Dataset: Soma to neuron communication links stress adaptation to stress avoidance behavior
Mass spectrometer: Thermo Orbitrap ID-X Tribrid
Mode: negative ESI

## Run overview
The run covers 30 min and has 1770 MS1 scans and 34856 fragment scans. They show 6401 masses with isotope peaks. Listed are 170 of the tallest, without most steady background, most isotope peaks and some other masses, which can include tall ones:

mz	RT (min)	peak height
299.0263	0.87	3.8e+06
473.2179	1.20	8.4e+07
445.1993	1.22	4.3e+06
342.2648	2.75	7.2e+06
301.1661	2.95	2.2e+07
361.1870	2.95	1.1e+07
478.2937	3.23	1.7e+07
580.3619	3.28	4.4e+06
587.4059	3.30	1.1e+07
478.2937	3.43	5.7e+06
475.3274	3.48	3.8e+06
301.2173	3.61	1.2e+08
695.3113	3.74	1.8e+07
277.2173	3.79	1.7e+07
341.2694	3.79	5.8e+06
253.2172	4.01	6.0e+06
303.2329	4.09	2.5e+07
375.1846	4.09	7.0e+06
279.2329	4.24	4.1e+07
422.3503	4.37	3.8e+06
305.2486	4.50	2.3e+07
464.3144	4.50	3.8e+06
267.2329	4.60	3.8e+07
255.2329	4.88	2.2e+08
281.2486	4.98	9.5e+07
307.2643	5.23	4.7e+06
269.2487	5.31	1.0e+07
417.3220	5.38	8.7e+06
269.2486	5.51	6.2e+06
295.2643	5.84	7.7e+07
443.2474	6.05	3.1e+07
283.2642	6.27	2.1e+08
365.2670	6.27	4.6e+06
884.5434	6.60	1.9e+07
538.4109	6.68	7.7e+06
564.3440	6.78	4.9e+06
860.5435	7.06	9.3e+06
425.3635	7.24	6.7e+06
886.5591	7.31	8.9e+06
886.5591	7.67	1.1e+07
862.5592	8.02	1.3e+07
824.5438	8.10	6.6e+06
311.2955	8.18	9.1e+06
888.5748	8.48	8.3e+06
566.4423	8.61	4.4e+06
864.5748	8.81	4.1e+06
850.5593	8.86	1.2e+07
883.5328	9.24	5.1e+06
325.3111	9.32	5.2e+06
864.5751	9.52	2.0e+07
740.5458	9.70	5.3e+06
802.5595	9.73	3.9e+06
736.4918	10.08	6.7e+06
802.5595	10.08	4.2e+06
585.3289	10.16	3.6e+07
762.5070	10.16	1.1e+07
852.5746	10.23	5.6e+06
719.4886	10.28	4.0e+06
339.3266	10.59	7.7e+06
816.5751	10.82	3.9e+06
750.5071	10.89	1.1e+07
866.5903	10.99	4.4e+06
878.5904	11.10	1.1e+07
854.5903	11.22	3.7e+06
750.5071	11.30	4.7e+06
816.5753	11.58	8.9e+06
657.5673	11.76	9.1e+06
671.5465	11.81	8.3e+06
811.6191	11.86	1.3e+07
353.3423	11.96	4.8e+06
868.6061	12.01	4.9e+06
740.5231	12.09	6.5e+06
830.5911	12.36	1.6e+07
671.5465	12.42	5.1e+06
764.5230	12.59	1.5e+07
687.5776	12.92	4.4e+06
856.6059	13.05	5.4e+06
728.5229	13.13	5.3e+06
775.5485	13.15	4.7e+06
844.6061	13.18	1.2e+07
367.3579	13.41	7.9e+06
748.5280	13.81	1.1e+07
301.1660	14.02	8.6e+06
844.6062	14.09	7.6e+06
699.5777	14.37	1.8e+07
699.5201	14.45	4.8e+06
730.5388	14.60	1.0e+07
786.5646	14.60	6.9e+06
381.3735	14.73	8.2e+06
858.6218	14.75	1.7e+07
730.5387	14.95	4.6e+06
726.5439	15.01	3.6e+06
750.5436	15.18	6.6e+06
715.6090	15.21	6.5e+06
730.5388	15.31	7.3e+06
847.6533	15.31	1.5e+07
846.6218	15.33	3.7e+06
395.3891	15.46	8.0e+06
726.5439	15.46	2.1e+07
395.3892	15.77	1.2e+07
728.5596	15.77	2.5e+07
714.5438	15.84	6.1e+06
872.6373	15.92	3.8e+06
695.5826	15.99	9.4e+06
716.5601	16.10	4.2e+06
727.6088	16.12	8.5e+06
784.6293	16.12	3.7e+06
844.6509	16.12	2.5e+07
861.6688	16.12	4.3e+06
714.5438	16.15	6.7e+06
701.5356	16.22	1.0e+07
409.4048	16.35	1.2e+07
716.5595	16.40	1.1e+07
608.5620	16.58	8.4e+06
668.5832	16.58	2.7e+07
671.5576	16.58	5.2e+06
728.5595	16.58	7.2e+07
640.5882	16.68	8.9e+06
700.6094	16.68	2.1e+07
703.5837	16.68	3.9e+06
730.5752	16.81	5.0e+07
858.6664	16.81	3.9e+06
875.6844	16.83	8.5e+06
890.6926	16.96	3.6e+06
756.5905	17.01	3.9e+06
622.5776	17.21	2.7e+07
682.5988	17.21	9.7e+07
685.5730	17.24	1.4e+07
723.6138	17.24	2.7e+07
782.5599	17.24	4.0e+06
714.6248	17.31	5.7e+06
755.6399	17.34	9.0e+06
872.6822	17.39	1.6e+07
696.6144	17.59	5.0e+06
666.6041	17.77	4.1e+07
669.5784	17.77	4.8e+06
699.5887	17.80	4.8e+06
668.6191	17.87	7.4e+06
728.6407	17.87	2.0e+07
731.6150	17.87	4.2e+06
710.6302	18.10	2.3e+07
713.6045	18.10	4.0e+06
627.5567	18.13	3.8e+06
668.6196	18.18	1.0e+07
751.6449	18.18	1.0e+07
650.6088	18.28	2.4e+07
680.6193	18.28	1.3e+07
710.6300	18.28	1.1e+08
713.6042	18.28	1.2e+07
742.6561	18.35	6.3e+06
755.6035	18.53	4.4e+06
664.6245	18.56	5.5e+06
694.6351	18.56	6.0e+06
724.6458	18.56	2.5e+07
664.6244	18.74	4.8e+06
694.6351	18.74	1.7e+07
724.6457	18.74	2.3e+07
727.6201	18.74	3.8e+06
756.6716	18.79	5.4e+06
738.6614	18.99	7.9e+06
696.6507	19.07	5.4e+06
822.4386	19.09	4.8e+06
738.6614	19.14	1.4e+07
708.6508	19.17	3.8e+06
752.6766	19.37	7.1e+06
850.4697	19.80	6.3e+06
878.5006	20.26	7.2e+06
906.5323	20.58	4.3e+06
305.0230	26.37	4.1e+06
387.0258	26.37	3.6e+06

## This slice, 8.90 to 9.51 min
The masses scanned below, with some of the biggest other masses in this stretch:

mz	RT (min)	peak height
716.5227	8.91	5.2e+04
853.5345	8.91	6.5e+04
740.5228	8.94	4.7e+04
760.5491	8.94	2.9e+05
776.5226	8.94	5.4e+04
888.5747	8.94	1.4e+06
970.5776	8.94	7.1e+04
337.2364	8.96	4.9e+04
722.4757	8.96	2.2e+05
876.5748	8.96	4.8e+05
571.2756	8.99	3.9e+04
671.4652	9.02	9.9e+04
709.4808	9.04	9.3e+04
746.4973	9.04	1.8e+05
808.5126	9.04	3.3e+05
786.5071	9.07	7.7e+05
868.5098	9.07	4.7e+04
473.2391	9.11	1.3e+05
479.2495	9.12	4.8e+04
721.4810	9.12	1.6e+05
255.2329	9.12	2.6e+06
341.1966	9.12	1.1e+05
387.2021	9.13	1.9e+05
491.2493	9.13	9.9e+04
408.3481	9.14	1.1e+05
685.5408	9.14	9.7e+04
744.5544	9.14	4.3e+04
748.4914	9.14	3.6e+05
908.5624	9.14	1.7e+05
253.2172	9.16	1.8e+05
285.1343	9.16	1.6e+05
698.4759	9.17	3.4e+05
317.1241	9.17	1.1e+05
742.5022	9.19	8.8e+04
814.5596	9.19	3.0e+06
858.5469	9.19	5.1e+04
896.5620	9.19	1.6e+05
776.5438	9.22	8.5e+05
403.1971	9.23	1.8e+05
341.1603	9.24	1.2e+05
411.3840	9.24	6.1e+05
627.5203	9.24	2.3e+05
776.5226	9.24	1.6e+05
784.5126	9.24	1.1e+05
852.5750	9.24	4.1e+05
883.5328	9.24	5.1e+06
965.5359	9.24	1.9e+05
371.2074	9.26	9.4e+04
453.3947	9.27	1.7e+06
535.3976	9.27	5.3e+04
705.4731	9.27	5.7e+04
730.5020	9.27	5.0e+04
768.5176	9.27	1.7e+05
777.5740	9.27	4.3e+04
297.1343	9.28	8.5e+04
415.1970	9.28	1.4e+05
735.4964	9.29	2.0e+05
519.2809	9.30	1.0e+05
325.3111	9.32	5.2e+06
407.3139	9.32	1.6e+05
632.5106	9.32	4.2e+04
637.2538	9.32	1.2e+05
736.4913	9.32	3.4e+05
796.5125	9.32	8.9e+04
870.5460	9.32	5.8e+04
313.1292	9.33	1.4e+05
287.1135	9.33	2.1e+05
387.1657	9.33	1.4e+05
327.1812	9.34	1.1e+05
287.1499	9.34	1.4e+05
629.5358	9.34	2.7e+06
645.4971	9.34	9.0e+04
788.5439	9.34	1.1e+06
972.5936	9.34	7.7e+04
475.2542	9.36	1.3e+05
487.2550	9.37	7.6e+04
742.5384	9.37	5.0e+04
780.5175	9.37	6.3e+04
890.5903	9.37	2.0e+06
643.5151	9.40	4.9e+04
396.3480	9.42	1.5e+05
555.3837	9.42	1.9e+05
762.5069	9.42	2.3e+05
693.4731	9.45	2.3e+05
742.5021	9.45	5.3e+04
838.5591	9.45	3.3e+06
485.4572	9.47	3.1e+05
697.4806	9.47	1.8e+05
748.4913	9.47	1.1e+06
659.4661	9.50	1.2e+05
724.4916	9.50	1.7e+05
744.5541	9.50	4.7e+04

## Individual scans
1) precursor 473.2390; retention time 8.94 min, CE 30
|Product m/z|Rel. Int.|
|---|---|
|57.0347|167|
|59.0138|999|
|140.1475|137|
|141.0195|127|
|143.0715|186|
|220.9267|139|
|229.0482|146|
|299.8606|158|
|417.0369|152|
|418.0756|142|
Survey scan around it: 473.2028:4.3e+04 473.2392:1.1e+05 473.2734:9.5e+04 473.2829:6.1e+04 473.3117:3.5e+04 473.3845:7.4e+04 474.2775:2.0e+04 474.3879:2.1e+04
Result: Ion formula probably C23H37O10-. Another ion of the same compound would help confirm this. The spectrum may be mixed.

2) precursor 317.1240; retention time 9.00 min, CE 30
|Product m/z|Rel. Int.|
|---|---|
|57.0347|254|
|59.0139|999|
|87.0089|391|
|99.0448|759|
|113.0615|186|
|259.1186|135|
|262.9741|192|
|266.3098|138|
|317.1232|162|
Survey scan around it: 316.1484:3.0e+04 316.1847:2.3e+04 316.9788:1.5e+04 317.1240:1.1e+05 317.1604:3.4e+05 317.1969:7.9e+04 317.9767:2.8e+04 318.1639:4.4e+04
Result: Ion formula probably C14H21O8-. The spectrum may be mixed.

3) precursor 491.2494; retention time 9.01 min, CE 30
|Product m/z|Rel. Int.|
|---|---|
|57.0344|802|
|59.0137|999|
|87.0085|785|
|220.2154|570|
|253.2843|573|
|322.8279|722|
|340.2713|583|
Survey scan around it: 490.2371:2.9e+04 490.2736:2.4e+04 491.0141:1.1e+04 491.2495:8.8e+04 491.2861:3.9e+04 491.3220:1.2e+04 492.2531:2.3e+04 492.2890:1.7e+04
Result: Ion formula probably C23H39O11-. This scan alone may not settle the call.

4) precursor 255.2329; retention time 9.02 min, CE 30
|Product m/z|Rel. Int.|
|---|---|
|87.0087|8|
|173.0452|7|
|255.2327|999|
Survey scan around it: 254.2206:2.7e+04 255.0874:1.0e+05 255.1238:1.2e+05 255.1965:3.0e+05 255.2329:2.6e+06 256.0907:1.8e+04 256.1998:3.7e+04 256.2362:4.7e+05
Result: Ion formula probably C16H31O2-. This scan alone may not settle the call.

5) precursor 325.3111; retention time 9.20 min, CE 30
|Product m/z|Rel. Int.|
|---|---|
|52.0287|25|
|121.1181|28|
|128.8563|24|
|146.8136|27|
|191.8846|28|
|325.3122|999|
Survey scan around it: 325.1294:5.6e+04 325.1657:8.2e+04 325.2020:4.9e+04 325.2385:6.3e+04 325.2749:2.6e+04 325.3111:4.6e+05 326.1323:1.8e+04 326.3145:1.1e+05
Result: Ion formula probably C21H41O2-. This scan alone may not settle the call.

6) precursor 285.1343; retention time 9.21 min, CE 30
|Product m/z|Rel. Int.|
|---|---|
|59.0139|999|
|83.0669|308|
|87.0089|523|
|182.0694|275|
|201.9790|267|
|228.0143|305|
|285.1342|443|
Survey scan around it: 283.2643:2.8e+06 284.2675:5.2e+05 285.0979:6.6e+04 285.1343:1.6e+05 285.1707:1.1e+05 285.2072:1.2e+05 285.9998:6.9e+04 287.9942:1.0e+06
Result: The ion is C14H21O6-. This scan alone may not settle the call. The spectrum may be mixed.

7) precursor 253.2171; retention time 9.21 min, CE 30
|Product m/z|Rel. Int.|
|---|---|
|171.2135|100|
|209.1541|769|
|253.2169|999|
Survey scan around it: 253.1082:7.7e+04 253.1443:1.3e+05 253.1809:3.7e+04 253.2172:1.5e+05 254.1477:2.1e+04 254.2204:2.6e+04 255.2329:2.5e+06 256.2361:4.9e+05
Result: The ion is C16H29O2-. This scan alone may not settle the call. The spectrum may be mixed.

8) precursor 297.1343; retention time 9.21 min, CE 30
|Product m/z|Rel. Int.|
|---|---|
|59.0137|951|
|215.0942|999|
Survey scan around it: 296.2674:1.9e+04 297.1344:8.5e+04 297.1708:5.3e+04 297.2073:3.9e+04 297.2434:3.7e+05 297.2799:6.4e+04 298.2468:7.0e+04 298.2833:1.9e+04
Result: Ion formula probably C15H21O6-. This scan alone may not settle the call. The spectrum may be mixed.

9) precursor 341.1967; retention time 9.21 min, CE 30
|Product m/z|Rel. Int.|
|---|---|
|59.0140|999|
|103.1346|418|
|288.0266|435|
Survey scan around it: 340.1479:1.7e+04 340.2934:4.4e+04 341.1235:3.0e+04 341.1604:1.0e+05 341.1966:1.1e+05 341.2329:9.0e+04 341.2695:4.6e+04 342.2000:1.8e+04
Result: Ion formula probably C18H29O6-. The spectrum may be mixed.

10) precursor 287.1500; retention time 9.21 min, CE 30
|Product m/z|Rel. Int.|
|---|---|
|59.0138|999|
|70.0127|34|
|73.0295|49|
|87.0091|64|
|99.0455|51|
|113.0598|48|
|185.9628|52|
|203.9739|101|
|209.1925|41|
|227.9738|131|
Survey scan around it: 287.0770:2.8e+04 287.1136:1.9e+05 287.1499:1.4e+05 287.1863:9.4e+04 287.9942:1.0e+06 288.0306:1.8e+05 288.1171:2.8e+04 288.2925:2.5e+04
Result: Ion formula probably C14H23O6-. The spectrum may be mixed.

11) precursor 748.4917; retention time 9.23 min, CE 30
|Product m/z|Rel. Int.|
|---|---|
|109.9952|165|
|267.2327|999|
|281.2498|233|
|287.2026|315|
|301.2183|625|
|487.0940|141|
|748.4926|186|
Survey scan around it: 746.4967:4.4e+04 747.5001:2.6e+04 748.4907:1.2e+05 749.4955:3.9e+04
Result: Likely formula C42H72NO8P ([M-H]-, ion C42H71NO8P-).

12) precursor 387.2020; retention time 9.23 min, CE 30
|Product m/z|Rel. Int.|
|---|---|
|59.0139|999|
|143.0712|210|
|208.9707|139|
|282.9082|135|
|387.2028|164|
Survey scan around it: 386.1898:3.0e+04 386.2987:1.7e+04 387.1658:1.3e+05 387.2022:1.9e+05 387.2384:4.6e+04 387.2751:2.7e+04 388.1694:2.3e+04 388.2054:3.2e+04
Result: Ion formula probably C19H31O8-. The spectrum may be mixed.

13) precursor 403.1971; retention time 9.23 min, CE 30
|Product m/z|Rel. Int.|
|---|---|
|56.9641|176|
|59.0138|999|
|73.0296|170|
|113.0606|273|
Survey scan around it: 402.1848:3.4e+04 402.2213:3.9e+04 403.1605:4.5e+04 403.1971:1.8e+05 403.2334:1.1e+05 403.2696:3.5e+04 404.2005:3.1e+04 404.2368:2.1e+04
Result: Ion formula probably C19H31O9-. The spectrum may be mixed.

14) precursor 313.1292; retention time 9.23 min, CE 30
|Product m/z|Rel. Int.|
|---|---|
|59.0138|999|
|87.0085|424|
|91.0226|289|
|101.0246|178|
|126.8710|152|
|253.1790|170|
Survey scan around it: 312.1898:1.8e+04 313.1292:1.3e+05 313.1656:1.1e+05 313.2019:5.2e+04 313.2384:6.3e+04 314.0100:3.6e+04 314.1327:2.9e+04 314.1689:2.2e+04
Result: Ion formula probably C15H21O7-. This scan alone may not settle the call. The spectrum may be mixed.

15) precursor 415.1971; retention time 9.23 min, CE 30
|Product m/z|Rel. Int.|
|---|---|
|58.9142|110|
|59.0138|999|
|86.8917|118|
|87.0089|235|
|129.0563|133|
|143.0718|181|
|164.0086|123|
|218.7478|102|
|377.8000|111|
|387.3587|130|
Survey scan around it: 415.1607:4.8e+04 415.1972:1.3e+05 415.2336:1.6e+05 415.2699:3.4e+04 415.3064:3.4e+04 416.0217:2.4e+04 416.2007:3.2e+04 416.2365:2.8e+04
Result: Ion formula probably C20H31O9-. The spectrum may be mixed.

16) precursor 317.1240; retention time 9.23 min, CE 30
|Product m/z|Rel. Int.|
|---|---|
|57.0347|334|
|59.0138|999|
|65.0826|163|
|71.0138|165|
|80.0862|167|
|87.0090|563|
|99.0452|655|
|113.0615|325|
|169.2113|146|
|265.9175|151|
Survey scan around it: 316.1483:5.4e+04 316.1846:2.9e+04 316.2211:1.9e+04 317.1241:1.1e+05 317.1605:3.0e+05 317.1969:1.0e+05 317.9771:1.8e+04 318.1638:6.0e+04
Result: Ion formula probably C14H21O8-. The spectrum may be mixed.

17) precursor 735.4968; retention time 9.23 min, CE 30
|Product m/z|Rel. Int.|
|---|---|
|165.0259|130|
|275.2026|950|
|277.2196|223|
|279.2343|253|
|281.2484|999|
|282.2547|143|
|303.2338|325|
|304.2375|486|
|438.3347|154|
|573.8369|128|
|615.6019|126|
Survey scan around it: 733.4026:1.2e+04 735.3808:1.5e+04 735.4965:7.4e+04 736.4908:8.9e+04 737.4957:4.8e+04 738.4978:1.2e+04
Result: Tentatively the lipid PA 39:5 (C42H73O8P, [M-H]-).

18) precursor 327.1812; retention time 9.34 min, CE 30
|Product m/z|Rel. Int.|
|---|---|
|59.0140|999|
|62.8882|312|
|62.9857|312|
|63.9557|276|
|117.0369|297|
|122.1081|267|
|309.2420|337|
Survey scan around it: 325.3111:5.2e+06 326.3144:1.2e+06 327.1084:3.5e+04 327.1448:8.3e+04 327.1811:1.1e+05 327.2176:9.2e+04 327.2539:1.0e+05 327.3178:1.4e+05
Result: The ion is C17H27O6-. This scan alone may not settle the call. The spectrum may be mixed.

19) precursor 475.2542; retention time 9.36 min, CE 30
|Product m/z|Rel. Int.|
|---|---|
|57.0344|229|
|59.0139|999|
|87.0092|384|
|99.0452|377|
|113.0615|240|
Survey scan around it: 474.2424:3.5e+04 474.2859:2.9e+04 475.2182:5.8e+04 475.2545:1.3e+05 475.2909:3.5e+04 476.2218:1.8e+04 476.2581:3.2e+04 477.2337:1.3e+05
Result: The ion is C23H39O10-.

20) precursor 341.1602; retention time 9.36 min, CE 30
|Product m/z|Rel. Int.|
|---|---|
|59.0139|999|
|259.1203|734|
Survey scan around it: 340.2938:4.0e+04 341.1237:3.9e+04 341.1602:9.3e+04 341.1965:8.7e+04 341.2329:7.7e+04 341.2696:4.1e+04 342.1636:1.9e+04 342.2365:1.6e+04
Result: The ion is C17H25O7-. This scan alone may not settle the call. The spectrum may be mixed.

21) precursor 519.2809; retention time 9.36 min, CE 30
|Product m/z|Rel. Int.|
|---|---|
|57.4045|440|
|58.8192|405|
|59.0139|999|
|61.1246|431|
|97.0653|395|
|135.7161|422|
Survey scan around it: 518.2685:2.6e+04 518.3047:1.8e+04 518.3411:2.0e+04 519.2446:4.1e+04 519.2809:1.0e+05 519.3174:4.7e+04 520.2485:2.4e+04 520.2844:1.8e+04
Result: Ion formula probably C25H43O11-. Another ion of the same compound would help confirm this. Much of the strong signal is not assigned to this ion. The spectrum may be mixed.

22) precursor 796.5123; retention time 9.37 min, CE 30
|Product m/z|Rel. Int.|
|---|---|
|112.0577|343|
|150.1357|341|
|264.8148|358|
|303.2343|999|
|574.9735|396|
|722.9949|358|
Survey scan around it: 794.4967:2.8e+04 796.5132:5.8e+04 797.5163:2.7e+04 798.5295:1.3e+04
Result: Ion formula probably C43H75NO10P-. Much of the strong signal is not assigned to this ion.

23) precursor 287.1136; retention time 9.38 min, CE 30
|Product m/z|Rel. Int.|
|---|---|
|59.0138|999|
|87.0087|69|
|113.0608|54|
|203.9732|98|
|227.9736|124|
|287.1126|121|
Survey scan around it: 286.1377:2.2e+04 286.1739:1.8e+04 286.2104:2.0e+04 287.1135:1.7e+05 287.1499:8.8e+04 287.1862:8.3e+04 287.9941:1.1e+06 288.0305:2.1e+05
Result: Fragments: 87.0087 C3H3O3-, 59.0138 C2H3O2-. Ion formula probably C13H19O7-. The spectrum may be mixed.

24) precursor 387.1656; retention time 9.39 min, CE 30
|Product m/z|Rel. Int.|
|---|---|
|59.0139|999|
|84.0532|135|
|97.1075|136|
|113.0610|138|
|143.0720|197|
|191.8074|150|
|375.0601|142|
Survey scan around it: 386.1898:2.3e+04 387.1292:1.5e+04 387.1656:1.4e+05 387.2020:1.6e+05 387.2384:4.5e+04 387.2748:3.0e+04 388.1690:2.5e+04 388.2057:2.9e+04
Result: The ion is C18H27O9-.

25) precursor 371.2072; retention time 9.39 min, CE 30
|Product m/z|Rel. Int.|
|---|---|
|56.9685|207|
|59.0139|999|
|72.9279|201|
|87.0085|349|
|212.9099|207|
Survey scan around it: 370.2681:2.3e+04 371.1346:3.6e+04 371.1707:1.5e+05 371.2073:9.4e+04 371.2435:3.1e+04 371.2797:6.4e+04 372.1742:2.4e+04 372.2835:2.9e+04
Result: The ion is C19H31O7-.

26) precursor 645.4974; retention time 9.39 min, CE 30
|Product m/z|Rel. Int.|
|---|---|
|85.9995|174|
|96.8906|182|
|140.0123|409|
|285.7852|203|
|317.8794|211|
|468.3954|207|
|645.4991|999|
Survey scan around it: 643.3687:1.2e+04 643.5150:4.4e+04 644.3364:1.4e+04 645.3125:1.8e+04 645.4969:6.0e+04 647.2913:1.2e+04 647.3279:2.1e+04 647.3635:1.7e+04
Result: Likely the lipid PE-Cer 33:1;O2 (C35H71N2O6P, [M-H]-).

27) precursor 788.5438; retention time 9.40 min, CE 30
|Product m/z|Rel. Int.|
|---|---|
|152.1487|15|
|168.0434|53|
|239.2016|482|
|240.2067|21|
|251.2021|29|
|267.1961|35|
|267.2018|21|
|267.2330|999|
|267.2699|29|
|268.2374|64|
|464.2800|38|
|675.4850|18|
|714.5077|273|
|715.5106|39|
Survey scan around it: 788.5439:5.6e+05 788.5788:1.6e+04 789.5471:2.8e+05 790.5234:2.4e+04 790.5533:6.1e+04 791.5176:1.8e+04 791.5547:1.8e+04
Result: Level 3: PC 15:1_17:1 | C40H76NO8P | [M+CH3COO]-.

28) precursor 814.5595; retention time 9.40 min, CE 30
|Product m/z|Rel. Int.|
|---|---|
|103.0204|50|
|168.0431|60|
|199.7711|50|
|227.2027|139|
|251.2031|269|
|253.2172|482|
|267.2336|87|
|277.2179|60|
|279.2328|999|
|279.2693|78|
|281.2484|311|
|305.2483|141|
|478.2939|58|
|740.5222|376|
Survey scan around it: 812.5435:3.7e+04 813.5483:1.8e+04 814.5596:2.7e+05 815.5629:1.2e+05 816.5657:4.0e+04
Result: Assigned product ions: 740.5222 C41H75NO8P-, 281.2484 C18H33O2-, 279.2328 C18H31O2-, 253.2172 C16H29O2-. Lipid: PC 34:3 (C42H78NO8P, [M+CH3COO]-).

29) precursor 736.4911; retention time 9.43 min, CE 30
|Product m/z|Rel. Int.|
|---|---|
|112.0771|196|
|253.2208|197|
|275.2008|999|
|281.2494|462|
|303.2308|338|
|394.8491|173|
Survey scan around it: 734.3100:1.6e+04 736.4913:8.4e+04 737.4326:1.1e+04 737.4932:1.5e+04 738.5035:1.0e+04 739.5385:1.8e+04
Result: Assigned product ions: 281.2494 C18H33O2-, 275.2008 C18H27O2-, 112.0771 C6H10NO-. Likely formula C41H72NO8P ([M-H]-, ion C41H71NO8P-). Likely class: Glycerophospholipids.

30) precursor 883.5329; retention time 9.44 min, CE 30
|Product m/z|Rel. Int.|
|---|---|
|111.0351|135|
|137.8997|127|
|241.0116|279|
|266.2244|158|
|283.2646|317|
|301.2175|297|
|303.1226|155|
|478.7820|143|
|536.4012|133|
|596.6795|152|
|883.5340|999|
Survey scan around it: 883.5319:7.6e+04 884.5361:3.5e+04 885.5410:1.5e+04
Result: PI 18:0_20:5, C47H81O13P, [M-H]-; phosphatidylinositol by its class-specific fragments.

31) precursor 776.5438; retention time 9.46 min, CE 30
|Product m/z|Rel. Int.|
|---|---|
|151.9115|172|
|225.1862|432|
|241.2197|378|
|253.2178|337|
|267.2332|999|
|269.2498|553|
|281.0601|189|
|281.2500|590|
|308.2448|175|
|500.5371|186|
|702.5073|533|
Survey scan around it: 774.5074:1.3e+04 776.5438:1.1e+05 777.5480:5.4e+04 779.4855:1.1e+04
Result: Lipid: PC 14:1_17:0 (C39H76NO8P, [M+CH3COO]-).

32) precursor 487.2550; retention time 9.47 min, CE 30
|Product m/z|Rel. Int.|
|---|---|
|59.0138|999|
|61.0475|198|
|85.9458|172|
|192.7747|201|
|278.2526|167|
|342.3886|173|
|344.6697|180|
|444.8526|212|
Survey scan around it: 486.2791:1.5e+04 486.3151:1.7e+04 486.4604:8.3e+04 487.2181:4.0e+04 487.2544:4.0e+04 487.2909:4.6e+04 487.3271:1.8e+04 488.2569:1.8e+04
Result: Formula candidates: C24H39O10- 0.12. The spectrum may be mixed.

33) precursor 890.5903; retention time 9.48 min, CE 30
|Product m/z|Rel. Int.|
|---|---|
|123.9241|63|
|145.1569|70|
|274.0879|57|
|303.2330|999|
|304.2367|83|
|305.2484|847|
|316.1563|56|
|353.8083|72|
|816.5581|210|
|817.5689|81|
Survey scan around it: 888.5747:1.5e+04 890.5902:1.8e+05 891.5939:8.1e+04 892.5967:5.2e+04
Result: PC 20:3_20:4, C48H82NO8P, [M+CH3COO]-; phosphatidylcholine by its class-specific fragments.

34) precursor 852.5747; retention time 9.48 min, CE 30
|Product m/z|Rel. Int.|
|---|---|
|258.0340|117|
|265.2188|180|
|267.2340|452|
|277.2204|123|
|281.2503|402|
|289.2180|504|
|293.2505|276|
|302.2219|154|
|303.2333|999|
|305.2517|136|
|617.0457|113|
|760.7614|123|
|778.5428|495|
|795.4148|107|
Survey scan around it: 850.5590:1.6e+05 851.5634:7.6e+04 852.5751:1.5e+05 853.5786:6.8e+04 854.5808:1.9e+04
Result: Peaks explained: 303.2333 C20H31O2-, 289.2180 C19H29O2-. PC 37:5, C45H80NO8P, [M+CH3COO]-; phosphatidylcholine by its class-specific fragments.

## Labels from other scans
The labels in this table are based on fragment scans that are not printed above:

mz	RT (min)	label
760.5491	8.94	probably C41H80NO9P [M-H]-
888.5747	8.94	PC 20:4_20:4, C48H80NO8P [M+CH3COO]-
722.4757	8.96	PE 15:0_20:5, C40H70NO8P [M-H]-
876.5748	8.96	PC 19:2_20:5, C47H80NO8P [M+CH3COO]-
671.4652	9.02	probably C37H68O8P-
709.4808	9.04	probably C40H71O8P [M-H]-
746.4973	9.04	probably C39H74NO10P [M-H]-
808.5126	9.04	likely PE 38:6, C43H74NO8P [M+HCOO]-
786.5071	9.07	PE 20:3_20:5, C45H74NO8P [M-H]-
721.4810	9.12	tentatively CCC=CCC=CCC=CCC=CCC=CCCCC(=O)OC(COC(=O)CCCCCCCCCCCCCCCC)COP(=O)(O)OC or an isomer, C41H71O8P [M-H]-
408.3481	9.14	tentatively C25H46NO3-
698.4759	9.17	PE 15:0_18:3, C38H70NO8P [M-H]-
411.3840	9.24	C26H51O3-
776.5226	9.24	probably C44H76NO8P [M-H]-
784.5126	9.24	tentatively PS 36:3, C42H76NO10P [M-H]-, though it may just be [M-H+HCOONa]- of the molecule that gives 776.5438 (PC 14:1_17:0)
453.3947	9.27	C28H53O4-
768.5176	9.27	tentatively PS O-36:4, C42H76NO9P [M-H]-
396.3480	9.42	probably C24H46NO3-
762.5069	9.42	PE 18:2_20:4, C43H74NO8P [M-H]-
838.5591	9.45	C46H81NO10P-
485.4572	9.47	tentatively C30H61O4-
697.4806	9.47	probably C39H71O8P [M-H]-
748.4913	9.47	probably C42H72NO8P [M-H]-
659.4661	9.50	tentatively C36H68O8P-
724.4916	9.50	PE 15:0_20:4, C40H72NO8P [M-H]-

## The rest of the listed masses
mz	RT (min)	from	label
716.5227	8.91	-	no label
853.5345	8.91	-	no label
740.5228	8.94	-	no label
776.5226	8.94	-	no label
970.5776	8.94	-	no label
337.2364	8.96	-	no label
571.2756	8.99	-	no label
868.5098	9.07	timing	probably [M-H+CH3COONa]- of the molecule that gives 786.5071 (PE 20:3_20:5)
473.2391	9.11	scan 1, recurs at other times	tentatively C23H37O10- (the spectrum may be mixed) (perhaps background, or a peak's tail)
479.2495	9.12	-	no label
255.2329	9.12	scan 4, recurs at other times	tentatively C16H31O2- (perhaps background, or a peak's tail)
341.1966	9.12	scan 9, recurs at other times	tentatively C18H29O6- (the spectrum may be mixed) (perhaps background, or a peak's tail)
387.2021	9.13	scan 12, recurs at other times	tentatively C19H31O8- (the spectrum may be mixed) (perhaps background, or a peak's tail)
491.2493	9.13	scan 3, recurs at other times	tentatively C23H39O11- (perhaps background, or a peak's tail)
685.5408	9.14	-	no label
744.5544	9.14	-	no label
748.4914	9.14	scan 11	probably C42H72NO8P [M-H]-
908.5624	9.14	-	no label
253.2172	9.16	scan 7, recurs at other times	probably C16H29O2- (the spectrum may be mixed) (perhaps background, or a peak's tail)
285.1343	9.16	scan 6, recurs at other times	probably C14H21O6- (the spectrum may be mixed) (perhaps background, or a peak's tail)
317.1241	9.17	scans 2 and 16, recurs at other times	tentatively C14H21O8- (the spectrum may be mixed) (perhaps background, or a peak's tail)
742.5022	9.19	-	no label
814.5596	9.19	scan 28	PC 34:3, C42H78NO8P [M+CH3COO]-
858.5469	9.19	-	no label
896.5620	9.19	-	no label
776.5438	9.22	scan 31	PC 14:1_17:0, C39H76NO8P [M+CH3COO]-
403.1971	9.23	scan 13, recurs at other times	tentatively C19H31O9- (the spectrum may be mixed) (perhaps background, or a peak's tail)
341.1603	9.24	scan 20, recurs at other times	probably C17H25O7- (the spectrum may be mixed) (perhaps background, or a peak's tail)
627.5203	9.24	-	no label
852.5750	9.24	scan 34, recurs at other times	PC 37:5, C45H80NO8P [M+CH3COO]- (perhaps background, or a peak's tail)
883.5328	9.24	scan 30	PI 18:0_20:5, C47H81O13P [M-H]-
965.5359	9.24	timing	probably [M-H+CH3COONa]- of the molecule that gives 883.5328 (PI 18:0_20:5)
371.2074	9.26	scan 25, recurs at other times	C19H31O7- (perhaps background, or a peak's tail)
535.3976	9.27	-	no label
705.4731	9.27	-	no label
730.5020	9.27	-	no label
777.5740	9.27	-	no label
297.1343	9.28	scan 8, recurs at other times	tentatively C15H21O6- (the spectrum may be mixed) (perhaps background, or a peak's tail)
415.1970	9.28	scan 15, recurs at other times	tentatively C20H31O9- (the spectrum may be mixed) (perhaps background, or a peak's tail)
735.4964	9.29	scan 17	tentatively PA 39:5, C42H73O8P [M-H]-
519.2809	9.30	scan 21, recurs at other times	tentatively C25H43O11- (the spectrum may be mixed) (perhaps background, or a peak's tail)
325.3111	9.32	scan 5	tentatively C21H41O2-
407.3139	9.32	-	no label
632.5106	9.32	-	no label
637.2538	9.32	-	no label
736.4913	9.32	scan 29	probably C41H72NO8P [M-H]-
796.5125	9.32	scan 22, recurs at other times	tentatively C43H75NO10P- (the spectrum may be mixed) (perhaps background, or a peak's tail)
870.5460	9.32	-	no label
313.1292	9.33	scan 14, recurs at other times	tentatively C15H21O7- (the spectrum may be mixed) (perhaps background, or a peak's tail)
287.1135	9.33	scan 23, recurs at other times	tentatively C13H19O7- (the spectrum may be mixed) (perhaps background, or a peak's tail)
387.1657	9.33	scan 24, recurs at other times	C18H27O9- (perhaps background, or a peak's tail)
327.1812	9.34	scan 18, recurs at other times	probably C17H27O6- (the spectrum may be mixed) (perhaps background, or a peak's tail)
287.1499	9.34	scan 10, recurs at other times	tentatively C14H23O6- (the spectrum may be mixed) (perhaps background, or a peak's tail)
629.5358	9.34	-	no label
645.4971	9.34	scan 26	likely PE-Cer 33:1;O2, C35H71N2O6P [M-H]-
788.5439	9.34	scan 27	PC 15:1_17:1, C40H76NO8P [M+CH3COO]-
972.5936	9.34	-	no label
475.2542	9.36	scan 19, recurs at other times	C23H39O10- (perhaps background, or a peak's tail)
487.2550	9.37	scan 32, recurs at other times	no label (perhaps background, or a peak's tail)
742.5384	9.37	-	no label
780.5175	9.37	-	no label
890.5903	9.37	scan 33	PC 20:3_20:4, C48H82NO8P [M+CH3COO]-
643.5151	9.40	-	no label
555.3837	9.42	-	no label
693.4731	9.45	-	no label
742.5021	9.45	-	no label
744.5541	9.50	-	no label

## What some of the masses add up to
- At 9.07 min, 2 masses probably come from one molecule, PE 20:3_20:5 (C45H74NO8P): 786.5071 [M-H]- and 868.5098 [M-H+CH3COONa]-.
- At 9.24 min, 2 masses probably come from one molecule, PI 18:0_20:5 (C47H81O13P): 883.5328 [M-H]- and 965.5359 [M-H+CH3COONa]-.